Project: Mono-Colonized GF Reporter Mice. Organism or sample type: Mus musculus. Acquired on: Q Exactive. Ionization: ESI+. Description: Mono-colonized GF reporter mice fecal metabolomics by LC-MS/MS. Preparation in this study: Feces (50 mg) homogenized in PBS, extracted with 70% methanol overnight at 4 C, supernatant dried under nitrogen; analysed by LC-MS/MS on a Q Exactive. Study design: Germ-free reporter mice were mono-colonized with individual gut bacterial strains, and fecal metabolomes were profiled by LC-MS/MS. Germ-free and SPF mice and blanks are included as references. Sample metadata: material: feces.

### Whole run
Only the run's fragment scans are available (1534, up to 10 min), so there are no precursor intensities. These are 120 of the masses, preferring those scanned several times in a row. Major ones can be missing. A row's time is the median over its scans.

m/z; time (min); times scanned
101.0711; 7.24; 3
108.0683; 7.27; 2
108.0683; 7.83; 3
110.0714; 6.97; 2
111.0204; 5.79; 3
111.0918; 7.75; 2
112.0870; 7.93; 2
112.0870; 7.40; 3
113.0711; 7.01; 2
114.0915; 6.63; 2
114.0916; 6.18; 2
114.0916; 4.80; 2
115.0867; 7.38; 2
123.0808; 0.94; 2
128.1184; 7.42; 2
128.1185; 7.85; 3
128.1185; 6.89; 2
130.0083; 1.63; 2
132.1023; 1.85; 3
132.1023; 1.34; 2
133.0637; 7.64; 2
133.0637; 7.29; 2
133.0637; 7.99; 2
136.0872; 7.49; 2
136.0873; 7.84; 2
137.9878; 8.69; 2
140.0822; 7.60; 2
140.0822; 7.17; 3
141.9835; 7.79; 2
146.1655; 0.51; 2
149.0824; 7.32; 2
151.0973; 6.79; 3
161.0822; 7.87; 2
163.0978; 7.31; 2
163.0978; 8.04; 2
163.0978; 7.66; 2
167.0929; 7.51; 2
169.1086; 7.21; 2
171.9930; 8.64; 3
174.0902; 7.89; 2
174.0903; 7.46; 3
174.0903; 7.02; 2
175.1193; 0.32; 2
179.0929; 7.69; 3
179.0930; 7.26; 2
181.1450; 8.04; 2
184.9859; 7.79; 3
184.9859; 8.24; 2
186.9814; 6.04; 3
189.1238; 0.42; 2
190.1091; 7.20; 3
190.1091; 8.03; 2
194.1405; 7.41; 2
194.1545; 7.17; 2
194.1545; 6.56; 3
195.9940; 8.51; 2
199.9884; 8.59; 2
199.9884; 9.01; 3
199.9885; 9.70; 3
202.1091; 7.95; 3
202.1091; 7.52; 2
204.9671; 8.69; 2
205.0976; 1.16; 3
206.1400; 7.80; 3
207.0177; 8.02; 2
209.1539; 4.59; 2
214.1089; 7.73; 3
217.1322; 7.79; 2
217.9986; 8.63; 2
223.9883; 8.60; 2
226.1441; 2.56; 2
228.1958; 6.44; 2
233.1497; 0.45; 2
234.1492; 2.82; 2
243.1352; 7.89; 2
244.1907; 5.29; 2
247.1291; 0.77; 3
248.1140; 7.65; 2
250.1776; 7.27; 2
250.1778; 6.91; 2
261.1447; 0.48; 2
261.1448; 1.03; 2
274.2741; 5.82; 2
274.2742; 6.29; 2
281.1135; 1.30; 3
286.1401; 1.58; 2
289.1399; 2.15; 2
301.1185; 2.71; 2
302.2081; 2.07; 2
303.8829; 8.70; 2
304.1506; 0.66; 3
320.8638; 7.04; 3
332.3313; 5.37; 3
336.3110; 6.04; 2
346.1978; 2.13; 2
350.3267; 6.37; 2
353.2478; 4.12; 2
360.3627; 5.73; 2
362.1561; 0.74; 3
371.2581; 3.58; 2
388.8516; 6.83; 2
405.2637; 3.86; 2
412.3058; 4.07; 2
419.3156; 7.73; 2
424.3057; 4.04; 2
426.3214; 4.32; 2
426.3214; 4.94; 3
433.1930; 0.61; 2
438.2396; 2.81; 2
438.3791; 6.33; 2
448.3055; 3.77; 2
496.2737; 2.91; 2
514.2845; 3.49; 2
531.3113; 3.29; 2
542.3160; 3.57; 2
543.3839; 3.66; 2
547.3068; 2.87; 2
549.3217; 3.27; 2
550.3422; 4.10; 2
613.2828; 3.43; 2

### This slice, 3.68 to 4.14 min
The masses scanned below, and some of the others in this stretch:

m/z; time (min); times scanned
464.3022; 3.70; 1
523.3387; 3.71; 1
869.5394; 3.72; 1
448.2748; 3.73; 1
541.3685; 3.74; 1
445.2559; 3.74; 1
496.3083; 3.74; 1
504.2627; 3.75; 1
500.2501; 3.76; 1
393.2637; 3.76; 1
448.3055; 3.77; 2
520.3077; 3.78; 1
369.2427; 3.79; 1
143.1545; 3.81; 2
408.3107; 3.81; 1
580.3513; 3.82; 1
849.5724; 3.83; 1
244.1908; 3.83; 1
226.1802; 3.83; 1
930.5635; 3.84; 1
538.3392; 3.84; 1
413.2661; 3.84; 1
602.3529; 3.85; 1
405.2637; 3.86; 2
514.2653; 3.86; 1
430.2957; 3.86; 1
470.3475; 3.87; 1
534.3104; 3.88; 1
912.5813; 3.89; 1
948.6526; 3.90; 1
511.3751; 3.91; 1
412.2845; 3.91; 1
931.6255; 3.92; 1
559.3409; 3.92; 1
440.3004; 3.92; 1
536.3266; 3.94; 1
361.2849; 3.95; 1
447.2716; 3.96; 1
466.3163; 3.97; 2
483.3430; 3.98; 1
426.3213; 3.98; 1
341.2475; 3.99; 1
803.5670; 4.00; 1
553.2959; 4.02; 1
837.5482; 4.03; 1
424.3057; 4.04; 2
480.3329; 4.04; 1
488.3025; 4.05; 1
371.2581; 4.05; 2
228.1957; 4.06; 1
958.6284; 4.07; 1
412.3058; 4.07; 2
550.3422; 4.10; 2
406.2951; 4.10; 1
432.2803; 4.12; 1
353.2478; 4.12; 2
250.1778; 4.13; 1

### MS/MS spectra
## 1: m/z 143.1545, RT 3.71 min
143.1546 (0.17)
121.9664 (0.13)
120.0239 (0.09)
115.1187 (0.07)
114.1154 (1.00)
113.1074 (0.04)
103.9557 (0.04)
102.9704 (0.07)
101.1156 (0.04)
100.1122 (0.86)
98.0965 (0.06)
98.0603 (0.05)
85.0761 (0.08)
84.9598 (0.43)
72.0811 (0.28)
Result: Ion C8H19N2+, likely [M+H]+ of C8H18N2; structure open.
Peak assignments:
72.0811 C4H10N+
85.0761 C4H9N2+
98.0965 C6H12N+
100.1122 C6H14N+
113.1074 C6H13N2+
143.1546 C8H19N2+ (precursor)

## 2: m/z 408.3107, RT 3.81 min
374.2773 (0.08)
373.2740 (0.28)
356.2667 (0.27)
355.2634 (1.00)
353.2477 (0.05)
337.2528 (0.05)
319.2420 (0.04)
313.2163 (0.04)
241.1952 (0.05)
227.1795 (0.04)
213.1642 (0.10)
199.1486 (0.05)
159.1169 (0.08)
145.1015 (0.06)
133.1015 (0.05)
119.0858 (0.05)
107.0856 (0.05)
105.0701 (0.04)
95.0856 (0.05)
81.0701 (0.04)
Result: [M+NH4]+ of C24H38O4; a weak lead is 7alpha-hydroxy-3-oxo-5beta-cholan-24-oate, CC(CCC(=O)O)C1CCC2C3C(O)CC4CC(=O)CCC4(C)C3CCC12C or something close to it. Class: Steroids and steroid derivatives.
Peak assignments:
81.0701 C6H9+
95.0856 C7H11+
105.0701 C8H9+
107.0856 C8H11+
119.0858 C9H11+
133.1015 C10H13+
145.1015 C11H13+
159.1169 C12H15+
199.1486 C15H19+
213.1642 C16H21+
313.2163 C21H29O2+
319.2420 C24H31+
337.2528 C24H33O+
355.2634 C24H35O2+
373.2740 C24H37O3+

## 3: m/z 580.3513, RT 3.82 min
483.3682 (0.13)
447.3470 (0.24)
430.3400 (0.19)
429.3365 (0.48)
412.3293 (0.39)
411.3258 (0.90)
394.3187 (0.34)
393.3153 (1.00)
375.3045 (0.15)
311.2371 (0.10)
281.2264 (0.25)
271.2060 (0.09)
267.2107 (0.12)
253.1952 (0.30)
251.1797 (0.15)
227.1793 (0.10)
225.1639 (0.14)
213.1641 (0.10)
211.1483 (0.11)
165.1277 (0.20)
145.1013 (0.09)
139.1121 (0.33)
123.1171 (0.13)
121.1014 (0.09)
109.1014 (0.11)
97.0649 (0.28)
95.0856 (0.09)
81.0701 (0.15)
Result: Low-mass fragments fit 165.1277 C11H17O+, 145.1013 C11H13+, 139.1121 C9H15O+, 123.1171 C9H15+, 121.1014 C9H13+, 109.1014 C8H13+, 97.0649 C6H9O+, 95.0856 C7H11+, 81.0701 C6H9+.

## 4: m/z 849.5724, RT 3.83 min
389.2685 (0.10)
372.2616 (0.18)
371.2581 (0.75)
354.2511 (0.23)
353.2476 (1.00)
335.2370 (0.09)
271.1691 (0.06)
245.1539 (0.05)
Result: Composition C48H81O12+; not identified further. Class: Steroids and steroid derivatives.
Peak assignments:
245.1539 C16H21O2+
271.1691 C18H23O2+
335.2370 C24H31O+
353.2476 C24H33O2+
371.2581 C24H35O3+
389.2685 C24H37O4+

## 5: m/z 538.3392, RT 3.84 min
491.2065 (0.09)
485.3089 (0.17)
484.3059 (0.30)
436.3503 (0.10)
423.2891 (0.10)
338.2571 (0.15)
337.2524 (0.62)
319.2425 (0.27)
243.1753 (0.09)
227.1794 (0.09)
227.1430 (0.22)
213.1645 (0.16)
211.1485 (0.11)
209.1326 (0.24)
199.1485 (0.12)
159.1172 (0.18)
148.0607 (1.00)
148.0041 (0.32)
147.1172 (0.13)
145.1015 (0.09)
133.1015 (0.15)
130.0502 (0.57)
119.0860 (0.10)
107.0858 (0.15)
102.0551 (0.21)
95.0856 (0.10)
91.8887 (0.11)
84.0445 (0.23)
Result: Tentative: Glu-CA (C29H47NO8, [M+H]+), CC(CCC(=O)NC(CCC(=O)O)C(=O)O)C1CCC2C3C(O)CC4CC(O)CCC4(C)C3CC(O)C12C, or a close isomer. The isomer Glu-aMCA (CC(CCC(=O)NC(CCC(=O)O)C(=O)O)C1CCC2C3C(O)C(O)C4CC(O)CCC4(C)C3CCC12C) fits about as well.
Peak assignments:
84.0445 C4H6NO+
95.0856 C7H11+
102.0551 C4H8NO2+
107.0858 C8H11+
119.0860 C9H11+
130.0502 C5H8NO3+
133.1015 C10H13+
145.1015 C11H13+
147.1172 C11H15+
148.0607 C5H10NO4+
159.1172 C12H15+
199.1485 C15H19+
209.1326 C16H17+
211.1485 C16H19+
213.1645 C16H21+
227.1430 C16H19O+
227.1794 C17H23+
243.1753 C17H23O+
484.3059 C29H42NO5+

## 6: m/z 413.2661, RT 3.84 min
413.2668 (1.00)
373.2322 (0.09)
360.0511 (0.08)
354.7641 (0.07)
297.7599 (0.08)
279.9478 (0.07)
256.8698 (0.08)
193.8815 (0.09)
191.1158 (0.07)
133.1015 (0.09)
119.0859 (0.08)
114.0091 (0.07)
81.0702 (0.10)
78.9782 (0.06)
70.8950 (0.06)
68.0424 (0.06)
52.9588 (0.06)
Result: Comes out with scan 2, and together they fit one molecule, C24H38O4, as [M+NH4]+ there and [M+Na]+ here. The ion is then C24H38NaO4+.

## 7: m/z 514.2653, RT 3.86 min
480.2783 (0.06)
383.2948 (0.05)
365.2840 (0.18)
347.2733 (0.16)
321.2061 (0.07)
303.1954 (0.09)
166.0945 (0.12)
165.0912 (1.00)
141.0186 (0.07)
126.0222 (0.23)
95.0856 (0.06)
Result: Low-mass fragments fit 141.0186 C6H5O4+, 95.0856 C7H11+.

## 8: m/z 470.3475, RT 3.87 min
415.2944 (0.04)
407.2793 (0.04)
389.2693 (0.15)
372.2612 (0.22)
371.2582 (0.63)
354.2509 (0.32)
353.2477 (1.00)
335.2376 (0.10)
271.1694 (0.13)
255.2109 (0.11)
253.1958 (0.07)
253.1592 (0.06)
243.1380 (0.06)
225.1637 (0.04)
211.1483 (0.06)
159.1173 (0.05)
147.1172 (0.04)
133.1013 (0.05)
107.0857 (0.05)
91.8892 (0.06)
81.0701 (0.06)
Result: Ion C26H48NO6+, likely [M+NH4]+ of C26H44O6; structure open.
Peak assignments:
81.0701 C6H9+
107.0857 C8H11+
133.1013 C10H13+
147.1172 C11H15+
159.1173 C12H15+
211.1483 C16H19+
225.1637 C17H21+
243.1380 C16H19O2+
253.1592 C18H21O+
253.1958 C19H25+
255.2109 C19H27+
353.2477 C24H33O2+
371.2582 C24H35O3+
389.2693 C24H37O4+
407.2793 C24H39O5+

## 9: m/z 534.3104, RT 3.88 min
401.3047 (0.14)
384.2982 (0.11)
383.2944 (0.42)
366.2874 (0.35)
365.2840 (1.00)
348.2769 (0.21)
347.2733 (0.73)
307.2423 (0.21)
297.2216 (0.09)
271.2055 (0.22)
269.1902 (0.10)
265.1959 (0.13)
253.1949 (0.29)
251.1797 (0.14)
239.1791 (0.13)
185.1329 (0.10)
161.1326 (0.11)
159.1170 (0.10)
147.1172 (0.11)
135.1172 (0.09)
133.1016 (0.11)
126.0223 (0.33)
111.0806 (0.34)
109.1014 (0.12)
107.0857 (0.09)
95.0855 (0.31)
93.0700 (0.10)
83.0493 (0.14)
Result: Composition C26H48NO8S+; not identified further. This ion alone may not settle the call.
Peak assignments:
83.0493 C5H7O+
93.0700 C7H9+
95.0855 C7H11+
107.0857 C8H11+
109.1014 C8H13+
111.0806 C7H11O+
126.0223 C2H8NO3S+
133.1016 C10H13+
135.1172 C10H15+
147.1172 C11H15+
159.1170 C12H15+
161.1326 C12H17+
185.1329 C14H17+
239.1791 C18H23+
251.1797 C19H23+
253.1949 C19H25+
265.1959 C20H25+
269.1902 C19H25O+
271.2055 C19H27O+
307.2423 C23H31+

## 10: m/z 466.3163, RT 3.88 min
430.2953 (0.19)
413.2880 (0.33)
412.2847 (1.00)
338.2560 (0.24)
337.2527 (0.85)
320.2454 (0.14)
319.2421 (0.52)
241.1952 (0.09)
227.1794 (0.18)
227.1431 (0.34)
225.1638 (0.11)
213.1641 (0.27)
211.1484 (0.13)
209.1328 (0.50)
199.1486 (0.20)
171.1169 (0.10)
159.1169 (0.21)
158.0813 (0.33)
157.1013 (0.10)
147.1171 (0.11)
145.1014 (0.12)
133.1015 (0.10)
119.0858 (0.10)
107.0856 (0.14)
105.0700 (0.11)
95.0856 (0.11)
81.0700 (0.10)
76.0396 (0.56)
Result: [M+H]+, C26H43NO6, CC(CCC(O)=NCC(=O)O)C1CCC2C3C(O)CC4CC(O)CCC4(C)C3CC(O)C12C, glycocholic acid [level 2]. (Steroids and steroid derivatives).
Peak assignments:
76.0396 C2H6NO2+
81.0700 C6H9+
95.0856 C7H11+
105.0700 C8H9+
107.0856 C8H11+
119.0858 C9H11+
133.1015 C10H13+
145.1014 C11H13+
147.1171 C11H15+
157.1013 C12H13+
158.0813 C7H12NO3+ (*C(C)CCC(O)=NCC(=O)O)
159.1169 C12H15+
171.1169 C13H15+
199.1486 C15H19+
209.1328 C16H17+
211.1484 C16H19+
213.1641 C16H21+
225.1638 C17H21+
227.1431 C16H19O+
227.1794 C17H23+
241.1952 C18H25+
319.2421 C24H31+
337.2527 C24H33O+
412.2847 C26H38NO3+
430.2953 C26H40NO4+

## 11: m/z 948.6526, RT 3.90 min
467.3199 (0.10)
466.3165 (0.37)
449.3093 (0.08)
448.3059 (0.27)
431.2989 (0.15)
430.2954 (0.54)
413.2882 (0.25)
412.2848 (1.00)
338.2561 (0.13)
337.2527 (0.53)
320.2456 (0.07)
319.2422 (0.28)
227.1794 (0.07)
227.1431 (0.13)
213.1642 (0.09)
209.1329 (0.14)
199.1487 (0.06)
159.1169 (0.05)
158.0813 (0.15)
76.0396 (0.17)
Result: Appears at about the same time as scan 10, and the two masses fit one molecule, C26H43NO6, as [M+H]+ there and [2M+NH4]+ here. [2M+NH4]+ of C26H43NO6; best candidate, uncertain: glycocholic acid, CC(CCC(=O)NCC(=O)O)C1CCC2C3C(O)CC4CC(O)CCC4(C)C3CC(O)C12C. Class: Steroids and steroid derivatives. This ion alone may not settle the call.
Peak assignments:
76.0396 C2H6NO2+
158.0813 C7H12NO3+
159.1169 C12H15+
199.1487 C15H19+
209.1329 C16H17+
213.1642 C16H21+
227.1431 C16H19O+
227.1794 C17H23+
319.2422 C24H31+
337.2527 C24H33O+
412.2848 C26H38NO3+
430.2954 C26H40NO4+
448.3059 C26H42NO5+
466.3165 C26H44NO6+

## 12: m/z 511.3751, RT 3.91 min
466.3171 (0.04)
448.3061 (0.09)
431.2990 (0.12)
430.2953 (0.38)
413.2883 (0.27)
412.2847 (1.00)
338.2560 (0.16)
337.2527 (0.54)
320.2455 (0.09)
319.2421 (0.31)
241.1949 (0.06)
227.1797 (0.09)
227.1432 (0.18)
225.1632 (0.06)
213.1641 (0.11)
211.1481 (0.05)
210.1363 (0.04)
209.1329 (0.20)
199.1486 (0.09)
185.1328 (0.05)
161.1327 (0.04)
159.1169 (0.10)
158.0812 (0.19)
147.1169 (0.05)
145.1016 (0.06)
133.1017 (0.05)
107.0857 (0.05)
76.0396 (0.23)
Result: Ion C28H51N2O6+, likely [M+NH4]+ of C28H47NO6; structure open. Class: Steroids and steroid derivatives.
Peak assignments:
76.0396 C2H6NO2+
107.0857 C8H11+
133.1017 C10H13+
145.1016 C11H13+
147.1169 C11H15+
158.0812 C7H12NO3+
159.1169 C12H15+
161.1327 C12H17+
185.1328 C14H17+
199.1486 C15H19+
209.1329 C16H17+
211.1481 C16H19+
213.1641 C16H21+
225.1632 C17H21+
227.1432 C16H19O+
227.1797 C17H23+
241.1949 C18H25+
412.2847 C26H38NO3+
430.2953 C26H40NO4+
448.3061 C26H42NO5+
466.3171 C26H44NO6+

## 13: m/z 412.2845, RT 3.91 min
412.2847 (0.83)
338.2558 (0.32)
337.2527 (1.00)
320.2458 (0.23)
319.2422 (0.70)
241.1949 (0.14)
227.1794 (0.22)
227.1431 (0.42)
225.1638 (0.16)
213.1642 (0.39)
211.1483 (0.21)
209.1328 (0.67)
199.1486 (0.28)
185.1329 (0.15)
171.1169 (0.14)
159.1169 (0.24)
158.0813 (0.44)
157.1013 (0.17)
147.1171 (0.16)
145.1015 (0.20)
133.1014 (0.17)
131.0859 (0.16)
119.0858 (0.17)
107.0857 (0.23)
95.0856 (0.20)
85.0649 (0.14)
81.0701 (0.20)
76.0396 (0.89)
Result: Ion C26H38NO3+, likely [M+H-2H2O]+ of C26H41NO5; structure open. Class: Steroids and steroid derivatives.
Peak assignments:
76.0396 C2H6NO2+
81.0701 C6H9+
85.0649 C5H9O+
95.0856 C7H11+
107.0857 C8H11+
119.0858 C9H11+
131.0859 C10H11+
133.1014 C10H13+
145.1015 C11H13+
147.1171 C11H15+
157.1013 C12H13+
158.0813 C7H12NO3+
159.1169 C12H15+
171.1169 C13H15+
185.1329 C14H17+
199.1486 C15H19+
209.1328 C16H17+
211.1483 C16H19+
213.1642 C16H21+
225.1638 C17H21+
227.1431 C16H19O+
227.1794 C17H23+
241.1949 C18H25+
319.2422 C24H31+
337.2527 C24H33O+
412.2847 C26H38NO3+ (precursor)

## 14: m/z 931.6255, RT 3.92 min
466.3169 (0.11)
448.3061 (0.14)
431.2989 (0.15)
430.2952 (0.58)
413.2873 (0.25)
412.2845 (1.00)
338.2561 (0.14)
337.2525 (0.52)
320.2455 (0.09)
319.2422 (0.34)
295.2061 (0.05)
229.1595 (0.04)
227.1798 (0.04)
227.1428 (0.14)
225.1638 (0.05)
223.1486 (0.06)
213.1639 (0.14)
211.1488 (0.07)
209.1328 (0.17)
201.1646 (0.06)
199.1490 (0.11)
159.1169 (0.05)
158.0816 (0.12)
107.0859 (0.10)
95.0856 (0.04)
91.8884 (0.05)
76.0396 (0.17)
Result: Comes out with scan 10, and the two masses fit one molecule, C26H43NO6, as [M+H]+ there and [2M+H]+ here. So this ion is probably C52H87N2O12+.
Peak assignments:
76.0396 C2H6NO2+
95.0856 C7H11+
107.0859 C8H11+
158.0816 C7H12NO3+
159.1169 C12H15+
199.1490 C15H19+
201.1646 C15H21+
209.1328 C16H17+
211.1488 C16H19+
213.1639 C16H21+
223.1486 C17H19+
225.1638 C17H21+
227.1428 C16H19O+
227.1798 C17H23+
229.1595 C16H21O+
295.2061 C21H27O+
319.2422 C24H31+
337.2525 C24H33O+
412.2845 C26H38NO3+
430.2952 C26H40NO4+
448.3061 C26H42NO5+
466.3169 C26H44NO6+

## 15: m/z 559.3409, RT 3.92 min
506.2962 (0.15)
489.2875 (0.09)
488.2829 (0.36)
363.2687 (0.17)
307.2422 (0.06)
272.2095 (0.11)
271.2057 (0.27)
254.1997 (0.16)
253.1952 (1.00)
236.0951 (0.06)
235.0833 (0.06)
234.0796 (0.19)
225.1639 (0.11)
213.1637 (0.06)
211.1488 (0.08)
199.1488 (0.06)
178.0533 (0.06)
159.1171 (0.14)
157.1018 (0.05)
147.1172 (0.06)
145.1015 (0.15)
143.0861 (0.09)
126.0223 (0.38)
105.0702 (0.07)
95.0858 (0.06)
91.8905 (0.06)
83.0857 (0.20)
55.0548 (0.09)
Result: Ion C28H51N2O7S+, likely [M+NH4]+ of C28H47NO7S; structure open.
Peak assignments:
55.0548 C4H7+
83.0857 C6H11+
95.0858 C7H11+
105.0702 C8H9+
126.0223 C2H8NO3S+
143.0861 C11H11+
145.1015 C11H13+
147.1172 C11H15+
157.1018 C12H13+
159.1171 C12H15+
178.0533 C6H12NO3S+
199.1488 C15H19+
211.1488 C16H19+
213.1637 C16H21+
225.1639 C17H21+
234.0796 C9H16NO4S+
236.0951 C9H18NO4S+
253.1952 C19H25+
271.2057 C19H27O+
488.2829 C28H42NO4S+
506.2962 C28H44NO5S+
Ranked candidates for C28H47NO7S [M+NH4]+:
CC(C=CC(C)C1CCC2C3C(O)CC4CC(O)CCC4(C)C3CC(O)C12C)C(=O)NCCS(=O)(=O)O (in silico): 0.17
none of these: 0.83

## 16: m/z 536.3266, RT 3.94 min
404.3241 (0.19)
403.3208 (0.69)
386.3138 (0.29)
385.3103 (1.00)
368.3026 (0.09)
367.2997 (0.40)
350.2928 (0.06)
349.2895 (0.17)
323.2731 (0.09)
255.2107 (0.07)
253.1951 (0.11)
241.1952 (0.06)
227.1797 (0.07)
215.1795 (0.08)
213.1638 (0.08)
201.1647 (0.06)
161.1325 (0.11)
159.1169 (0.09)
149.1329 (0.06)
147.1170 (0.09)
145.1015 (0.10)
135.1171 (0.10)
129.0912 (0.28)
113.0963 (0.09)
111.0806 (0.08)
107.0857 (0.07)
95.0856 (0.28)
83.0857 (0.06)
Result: Best ion formula, uncertain: C26H50NO8S+.

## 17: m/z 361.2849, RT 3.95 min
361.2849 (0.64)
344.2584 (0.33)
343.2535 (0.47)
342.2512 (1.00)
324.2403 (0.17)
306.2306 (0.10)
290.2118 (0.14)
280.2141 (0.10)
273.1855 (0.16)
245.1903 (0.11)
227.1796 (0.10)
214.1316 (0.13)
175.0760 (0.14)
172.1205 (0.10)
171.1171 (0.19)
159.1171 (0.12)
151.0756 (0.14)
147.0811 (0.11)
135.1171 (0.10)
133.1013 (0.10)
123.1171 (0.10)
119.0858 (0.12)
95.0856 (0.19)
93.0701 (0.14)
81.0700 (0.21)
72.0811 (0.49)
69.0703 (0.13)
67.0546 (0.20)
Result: Best ion formula, uncertain: C22H37N2O2+.
Peak assignments:
67.0546 C5H7+
69.0703 C5H9+
72.0811 C4H10N+
81.0700 C6H9+
93.0701 C7H9+
95.0856 C7H11+
119.0858 C9H11+
123.1171 C9H15+
133.1013 C10H13+
135.1171 C10H15+
147.0811 C10H11O+
151.0756 C9H11O2+
159.1171 C12H15+
171.1171 C13H15+
175.0760 C11H11O2+
227.1796 C17H23+
245.1903 C17H25O+
273.1855 C18H25O2+
280.2141 C16H28N2O2+•
290.2118 C18H28NO2+
361.2849 C22H37N2O2+ (precursor)

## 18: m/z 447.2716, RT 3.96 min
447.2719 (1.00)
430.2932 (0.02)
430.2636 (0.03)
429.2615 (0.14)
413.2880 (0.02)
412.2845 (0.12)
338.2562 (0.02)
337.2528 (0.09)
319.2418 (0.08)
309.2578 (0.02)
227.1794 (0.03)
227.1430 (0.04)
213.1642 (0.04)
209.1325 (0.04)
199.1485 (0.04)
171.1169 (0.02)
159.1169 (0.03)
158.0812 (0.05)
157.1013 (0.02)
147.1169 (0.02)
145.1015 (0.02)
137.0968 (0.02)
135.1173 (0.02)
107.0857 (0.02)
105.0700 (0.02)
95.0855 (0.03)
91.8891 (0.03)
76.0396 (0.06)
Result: Best ion formula, uncertain: C24H40NaO6+. Class: Steroids and steroid derivatives.
Peak assignments:
95.0855 C7H11+
105.0700 C8H9+
107.0857 C8H11+
135.1173 C10H15+
137.0968 C9H13O+
145.1015 C11H13+
147.1169 C11H15+
157.1013 C12H13+
159.1169 C12H15+
171.1169 C13H15+
199.1485 C15H19+
209.1325 C16H17+
213.1642 C16H21+
227.1430 C16H19O+
227.1794 C17H23+
309.2578 C23H33+
429.2615 C24H38NaO5+
447.2719 C24H40NaO6+ (precursor)

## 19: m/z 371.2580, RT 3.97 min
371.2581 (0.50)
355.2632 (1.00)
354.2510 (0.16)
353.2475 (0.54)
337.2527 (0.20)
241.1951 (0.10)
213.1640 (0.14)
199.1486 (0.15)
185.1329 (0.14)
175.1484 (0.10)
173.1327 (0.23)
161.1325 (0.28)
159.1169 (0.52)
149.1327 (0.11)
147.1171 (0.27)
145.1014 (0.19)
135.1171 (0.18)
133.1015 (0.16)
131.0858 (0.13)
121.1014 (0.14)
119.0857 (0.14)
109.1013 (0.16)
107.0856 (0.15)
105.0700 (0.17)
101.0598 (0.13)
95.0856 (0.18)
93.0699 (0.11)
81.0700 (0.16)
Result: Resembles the [M+H-2H2O]+ spectrum of Muricholic acid (CC(CCC(=O)O)C1CCC2C3C(O)C(O)C4CC(O)CCC4(C)C3CCC12C, m/z 373.2737); the precursor differs by -H2. Ion formula C24H35O3+. Treat the relationship as a lead only.
Peak assignments:
81.0700 C6H9+
93.0699 C7H9+
95.0856 C7H11+
101.0598 C5H9O2+
105.0700 C8H9+
107.0856 C8H11+
109.1013 C8H13+
119.0857 C9H11+
121.1014 C9H13+
131.0858 C10H11+
133.1015 C10H13+
135.1171 C10H15+
145.1014 C11H13+
147.1171 C11H15+
149.1327 C11H17+
159.1169 C12H15+
161.1325 C12H17+
173.1327 C13H17+
175.1484 C13H19+
185.1329 C14H17+
199.1486 C15H19+
213.1640 C16H21+
241.1951 C18H25+
353.2475 C24H33O2+
371.2581 C24H35O3+ (precursor)

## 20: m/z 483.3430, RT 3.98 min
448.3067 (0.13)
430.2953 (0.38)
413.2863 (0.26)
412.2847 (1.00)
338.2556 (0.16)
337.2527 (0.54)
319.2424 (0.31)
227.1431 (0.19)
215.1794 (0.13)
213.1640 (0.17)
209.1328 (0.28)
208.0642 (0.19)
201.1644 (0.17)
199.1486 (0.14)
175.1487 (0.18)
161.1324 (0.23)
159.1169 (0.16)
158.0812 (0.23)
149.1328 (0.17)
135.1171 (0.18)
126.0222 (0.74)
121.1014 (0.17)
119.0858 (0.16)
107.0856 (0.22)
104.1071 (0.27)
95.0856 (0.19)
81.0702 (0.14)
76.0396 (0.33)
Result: Elutes with scan 10, and together they fit one molecule, C26H43NO6, as [M+H]+ there and [M+NH4]+ here. That would make the ion C26H47N2O6+.
Peak assignments:
76.0396 C2H6NO2+
81.0702 C6H9+
95.0856 C7H11+
104.1071 C5H14NO+
107.0856 C8H11+
119.0858 C9H11+
121.1014 C9H13+
135.1171 C10H15+
149.1328 C11H17+
158.0812 C7H12NO3+
159.1169 C12H15+
161.1324 C12H17+
175.1487 C13H19+
199.1486 C15H19+
201.1644 C15H21+
209.1328 C16H17+
213.1640 C16H21+
215.1794 C16H23+
227.1431 C16H19O+
319.2424 C24H31+
337.2527 C24H33O+
412.2847 C26H38NO3+
430.2953 C26H40NO4+
448.3067 C26H42NO5+
Ranked candidates for C26H43NO6 [M+NH4]+:
glycohyocholic acid, CC(CCC(=O)NCC(=O)O)C1CCC2C3C(O)C(O)C4CC(O)CCC4(C)C3CCC12C: 0.15
CC(CCC(=O)NCC(=O)O)C1CCC2C3(O)CCC4CC(O)CCC4(C)C3CC(O)C12C: 0.07
glycocholic acid, CC(CCC(=O)NCC(=O)O)C1CCC2C3C(O)CC4CC(O)CCC4(C)C3CC(O)C12C: 0.06
CC(CCC(=O)NCC(=O)O)C1CCC2C3CC(O)C4CC(O)CCC4(C)C3CC(O)C12C: 0.04
none of these: 0.68

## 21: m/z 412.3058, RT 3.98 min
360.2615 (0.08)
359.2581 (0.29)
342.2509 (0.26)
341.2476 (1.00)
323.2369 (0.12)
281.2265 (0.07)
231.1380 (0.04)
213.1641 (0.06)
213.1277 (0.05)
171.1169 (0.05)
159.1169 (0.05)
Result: [M+NH4]+ of C23H38O5; best candidate, uncertain: Norcholic acid, CC(CC(=O)O)C1CCC2C3C(O)CC4CC(O)CCC4(C)C3CC(O)C12C. Class: Steroids and steroid derivatives.
Peak assignments:
159.1169 C12H15+
171.1169 C13H15+
213.1277 C15H17O+
213.1641 C16H21+
281.2265 C21H29+
323.2369 C23H31O+
341.2476 C23H33O2+
359.2581 C23H35O3+
Ranked candidates for C23H38O5 [M+NH4]+:
Norcholic acid, CC(CC(=O)O)C1CCC2C3C(O)CC4CC(O)CCC4(C)C3CC(O)C12C: 0.53
CC(CCC(=O)O)C1CCC2C1C(O)CC1C2C(O)CC2CC(O)CCC21C: 0.08
CC(CCC(=O)O)C1CCC2C3C(O)CC4CC(O)CCC4C3CC(O)C12C: 0.05
Noravicholic acid, CC(CC(=O)O)C1C(O)CC2C3C(O)CC4CC(O)CCC4(C)C3CCC21C: 0.04
CC(CCC(=O)O)C1C(O)CC2C1CCC1C2C(O)CC2CC(O)CCC21C: 0.04
none of these: 0.26

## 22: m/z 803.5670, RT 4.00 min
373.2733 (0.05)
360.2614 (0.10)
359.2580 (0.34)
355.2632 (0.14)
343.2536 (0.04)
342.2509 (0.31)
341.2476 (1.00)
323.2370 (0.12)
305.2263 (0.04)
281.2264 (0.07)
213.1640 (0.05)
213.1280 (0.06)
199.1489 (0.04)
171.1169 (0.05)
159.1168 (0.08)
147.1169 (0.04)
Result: Low-mass fragments fit 171.1169 C13H15+, 159.1168 C12H15+.

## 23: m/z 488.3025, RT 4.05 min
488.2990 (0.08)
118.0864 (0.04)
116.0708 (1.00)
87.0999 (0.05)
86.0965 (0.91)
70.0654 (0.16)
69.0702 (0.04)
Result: Candidate ion formulas, none certain: C28H42NO6+, score 0.62. If C28H42NO6+: fragments: 118.0864 C5H12NO2+, 116.0708 C5H10NO2+, 86.0965 C5H12N+, 70.0654 C4H8N+, 69.0702 C5H9+.

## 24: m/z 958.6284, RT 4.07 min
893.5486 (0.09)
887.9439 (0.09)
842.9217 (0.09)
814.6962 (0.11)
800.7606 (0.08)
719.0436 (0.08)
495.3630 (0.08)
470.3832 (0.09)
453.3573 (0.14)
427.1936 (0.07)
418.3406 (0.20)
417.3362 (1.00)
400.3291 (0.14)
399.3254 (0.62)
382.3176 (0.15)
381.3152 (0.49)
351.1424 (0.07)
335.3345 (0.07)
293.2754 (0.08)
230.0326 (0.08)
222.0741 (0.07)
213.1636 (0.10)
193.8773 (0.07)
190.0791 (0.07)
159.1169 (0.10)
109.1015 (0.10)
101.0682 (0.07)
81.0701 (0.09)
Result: Low-mass fragments fit 159.1169 C12H15+, 109.1015 C8H13+, 81.0701 C6H9+.

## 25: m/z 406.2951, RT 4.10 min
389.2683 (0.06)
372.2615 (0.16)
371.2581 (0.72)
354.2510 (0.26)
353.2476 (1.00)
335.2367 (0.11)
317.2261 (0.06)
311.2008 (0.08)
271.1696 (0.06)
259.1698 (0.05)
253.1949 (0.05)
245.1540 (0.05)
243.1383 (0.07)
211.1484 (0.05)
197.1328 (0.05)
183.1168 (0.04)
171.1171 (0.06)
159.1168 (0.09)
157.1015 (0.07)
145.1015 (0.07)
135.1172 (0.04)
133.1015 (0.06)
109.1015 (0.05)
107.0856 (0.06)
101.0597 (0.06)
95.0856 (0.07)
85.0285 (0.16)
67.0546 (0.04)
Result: [M+NH4]+ of C24H36O4; best candidate, uncertain: 3,12-Diketocholanic acid, CC(CCC(=O)O)C1CCC2C3CCC4CC(=O)CCC4(C)C3CC(=O)C12C. Class: Steroids and steroid derivatives.
Peak assignments:
67.0546 C5H7+
85.0285 C4H5O2+
95.0856 C7H11+
101.0597 C5H9O2+
107.0856 C8H11+
109.1015 C8H13+
133.1015 C10H13+
135.1172 C10H15+
145.1015 C11H13+
157.1015 C12H13+
159.1168 C12H15+
171.1171 C13H15+
183.1168 C14H15+
197.1328 C15H17+
211.1484 C16H19+
245.1540 C16H21O2+
259.1698 C17H23O2+
311.2008 C21H27O2+
317.2261 C24H29+
335.2367 C24H31O+
353.2476 C24H33O2+
371.2581 C24H35O3+
389.2683 C24H37O4+
Ranked candidates for C24H36O4 [M+NH4]+:
3,12-Diketocholanic acid, CC(CCC(=O)O)C1CCC2C3CCC4CC(=O)CCC4(C)C3CC(=O)C12C: 0.54
3beta-Hydroxy-19-oxochol-5-en-24-oic Acid, CC(CCC(=O)O)C1CCC2C3CC=C4CC(O)CCC4(C=O)C3CCC12C: 0.04
CC(CCC(=O)O)C1CC(=O)C2=C3CCC4CC(O)CCC4(C)C3CCC21C: 0.04
none of these: 0.38

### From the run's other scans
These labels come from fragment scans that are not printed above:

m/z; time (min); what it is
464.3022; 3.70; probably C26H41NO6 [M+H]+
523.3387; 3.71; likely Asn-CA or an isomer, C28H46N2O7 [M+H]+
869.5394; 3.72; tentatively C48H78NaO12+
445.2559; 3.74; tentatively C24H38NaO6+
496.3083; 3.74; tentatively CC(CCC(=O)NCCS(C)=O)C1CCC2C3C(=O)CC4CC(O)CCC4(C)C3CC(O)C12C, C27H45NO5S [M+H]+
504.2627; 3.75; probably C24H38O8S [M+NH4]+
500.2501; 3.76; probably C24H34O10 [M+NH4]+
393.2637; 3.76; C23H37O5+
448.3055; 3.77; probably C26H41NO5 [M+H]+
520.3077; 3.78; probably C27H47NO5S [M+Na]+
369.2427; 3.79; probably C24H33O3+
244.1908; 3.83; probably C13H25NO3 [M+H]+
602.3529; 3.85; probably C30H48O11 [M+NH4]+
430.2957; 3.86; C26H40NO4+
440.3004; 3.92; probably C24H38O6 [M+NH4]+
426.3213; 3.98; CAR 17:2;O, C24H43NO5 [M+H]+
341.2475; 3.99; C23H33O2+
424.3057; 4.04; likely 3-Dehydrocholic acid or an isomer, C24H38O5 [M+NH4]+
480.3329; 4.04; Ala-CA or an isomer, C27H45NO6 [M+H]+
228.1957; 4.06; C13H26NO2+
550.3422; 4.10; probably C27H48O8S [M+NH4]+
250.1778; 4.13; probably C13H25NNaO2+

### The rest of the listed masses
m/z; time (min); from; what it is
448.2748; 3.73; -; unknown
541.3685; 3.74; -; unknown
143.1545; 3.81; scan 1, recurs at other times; probably C8H18N2 [M+H]+ (perhaps background, or a peak's tail)
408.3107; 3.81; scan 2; tentatively 7alpha-hydroxy-3-oxo-5beta-cholan-24-oate or an isomer, C24H38O4 [M+NH4]+
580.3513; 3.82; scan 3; unknown
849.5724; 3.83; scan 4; C48H81O12+
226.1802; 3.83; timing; probably [M+H-H2O]+ of the molecule that gives 244.1908 (C13H25NO3)
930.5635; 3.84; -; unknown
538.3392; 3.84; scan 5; tentatively Glu-CA or an isomer, C29H47NO8 [M+H]+
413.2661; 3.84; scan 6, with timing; probably [M+Na]+ of the molecule that gives 408.3107 (tentatively 7alpha-hydroxy-3-oxo-5beta-cholan-24-oate or an isomer)
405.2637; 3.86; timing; probably [M+H-H2O]+ of the molecule that gives 440.3004 (C24H38O6)
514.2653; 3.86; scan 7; unknown
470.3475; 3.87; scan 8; probably C26H44O6 [M+NH4]+
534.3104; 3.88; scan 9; probably C26H48NO8S+
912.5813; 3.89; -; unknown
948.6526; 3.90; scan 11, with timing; probably [2M+NH4]+ of the molecule that gives 466.3163 (putatively glycocholic acid)
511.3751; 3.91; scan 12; probably C28H47NO6 [M+NH4]+
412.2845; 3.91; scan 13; probably C26H41NO5 [M+H-2H2O]+
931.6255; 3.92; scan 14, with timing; probably [2M+H]+ of the molecule that gives 466.3163 (putatively glycocholic acid)
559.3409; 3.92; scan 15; probably C28H47NO7S [M+NH4]+
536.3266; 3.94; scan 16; tentatively C26H50NO8S+
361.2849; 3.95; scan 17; tentatively C22H37N2O2+
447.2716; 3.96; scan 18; tentatively C24H40NaO6+
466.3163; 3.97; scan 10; putatively glycocholic acid, C26H43NO6 [M+H]+
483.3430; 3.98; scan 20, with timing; probably [M+NH4]+ of the molecule that gives 466.3163 (putatively glycocholic acid)
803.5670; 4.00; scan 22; unknown
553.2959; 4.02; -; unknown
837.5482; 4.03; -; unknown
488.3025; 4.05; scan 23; unknown
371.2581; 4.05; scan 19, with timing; probably [M+H-2H2O]+ of the molecule that gives 424.3057 (likely 3-Dehydrocholic acid or an isomer)
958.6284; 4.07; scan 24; unknown
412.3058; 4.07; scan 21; tentatively Norcholic acid, C23H38O5 [M+NH4]+
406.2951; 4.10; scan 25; tentatively 3,12-Diketocholanic acid, C24H36O4 [M+NH4]+
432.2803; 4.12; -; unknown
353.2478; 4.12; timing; probably [M+H-2H2O]+ of the molecule that gives 406.2951 (tentatively 3,12-Diketocholanic acid)

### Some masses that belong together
- At 3.81 min, 2 masses probably come from one molecule, tentatively 7alpha-hydroxy-3-oxo-5beta-cholan-24-oate or an isomer (C24H38O4): 408.3107 [M+NH4]+ and 413.2661 [M+Na]+.
- At 3.83 min, 2 masses probably come from one molecule, C13H25NO3: 244.1908 [M+H]+ and 226.1802 [M+H-H2O]+.
- At 3.92 min, 2 masses probably come from one molecule, C24H38O6: 440.3004 [M+NH4]+ and 405.2637 [M+H-H2O]+.
- At 3.97 min, 4 masses probably come from one molecule, putatively glycocholic acid (C26H43NO6): 466.3163 [M+H]+, 483.3430 [M+NH4]+, 931.6255 [2M+H]+ and 948.6526 [2M+NH4]+.
- At 4.04 min, 2 masses probably come from one molecule, likely 3-Dehydrocholic acid or an isomer (C24H38O5): 424.3057 [M+NH4]+ and 371.2581 [M+H-2H2O]+.
- At 4.10 min, 2 masses probably come from one molecule, tentatively 3,12-Diketocholanic acid (C24H36O4): 406.2951 [M+NH4]+ and 353.2478 [M+H-2H2O]+.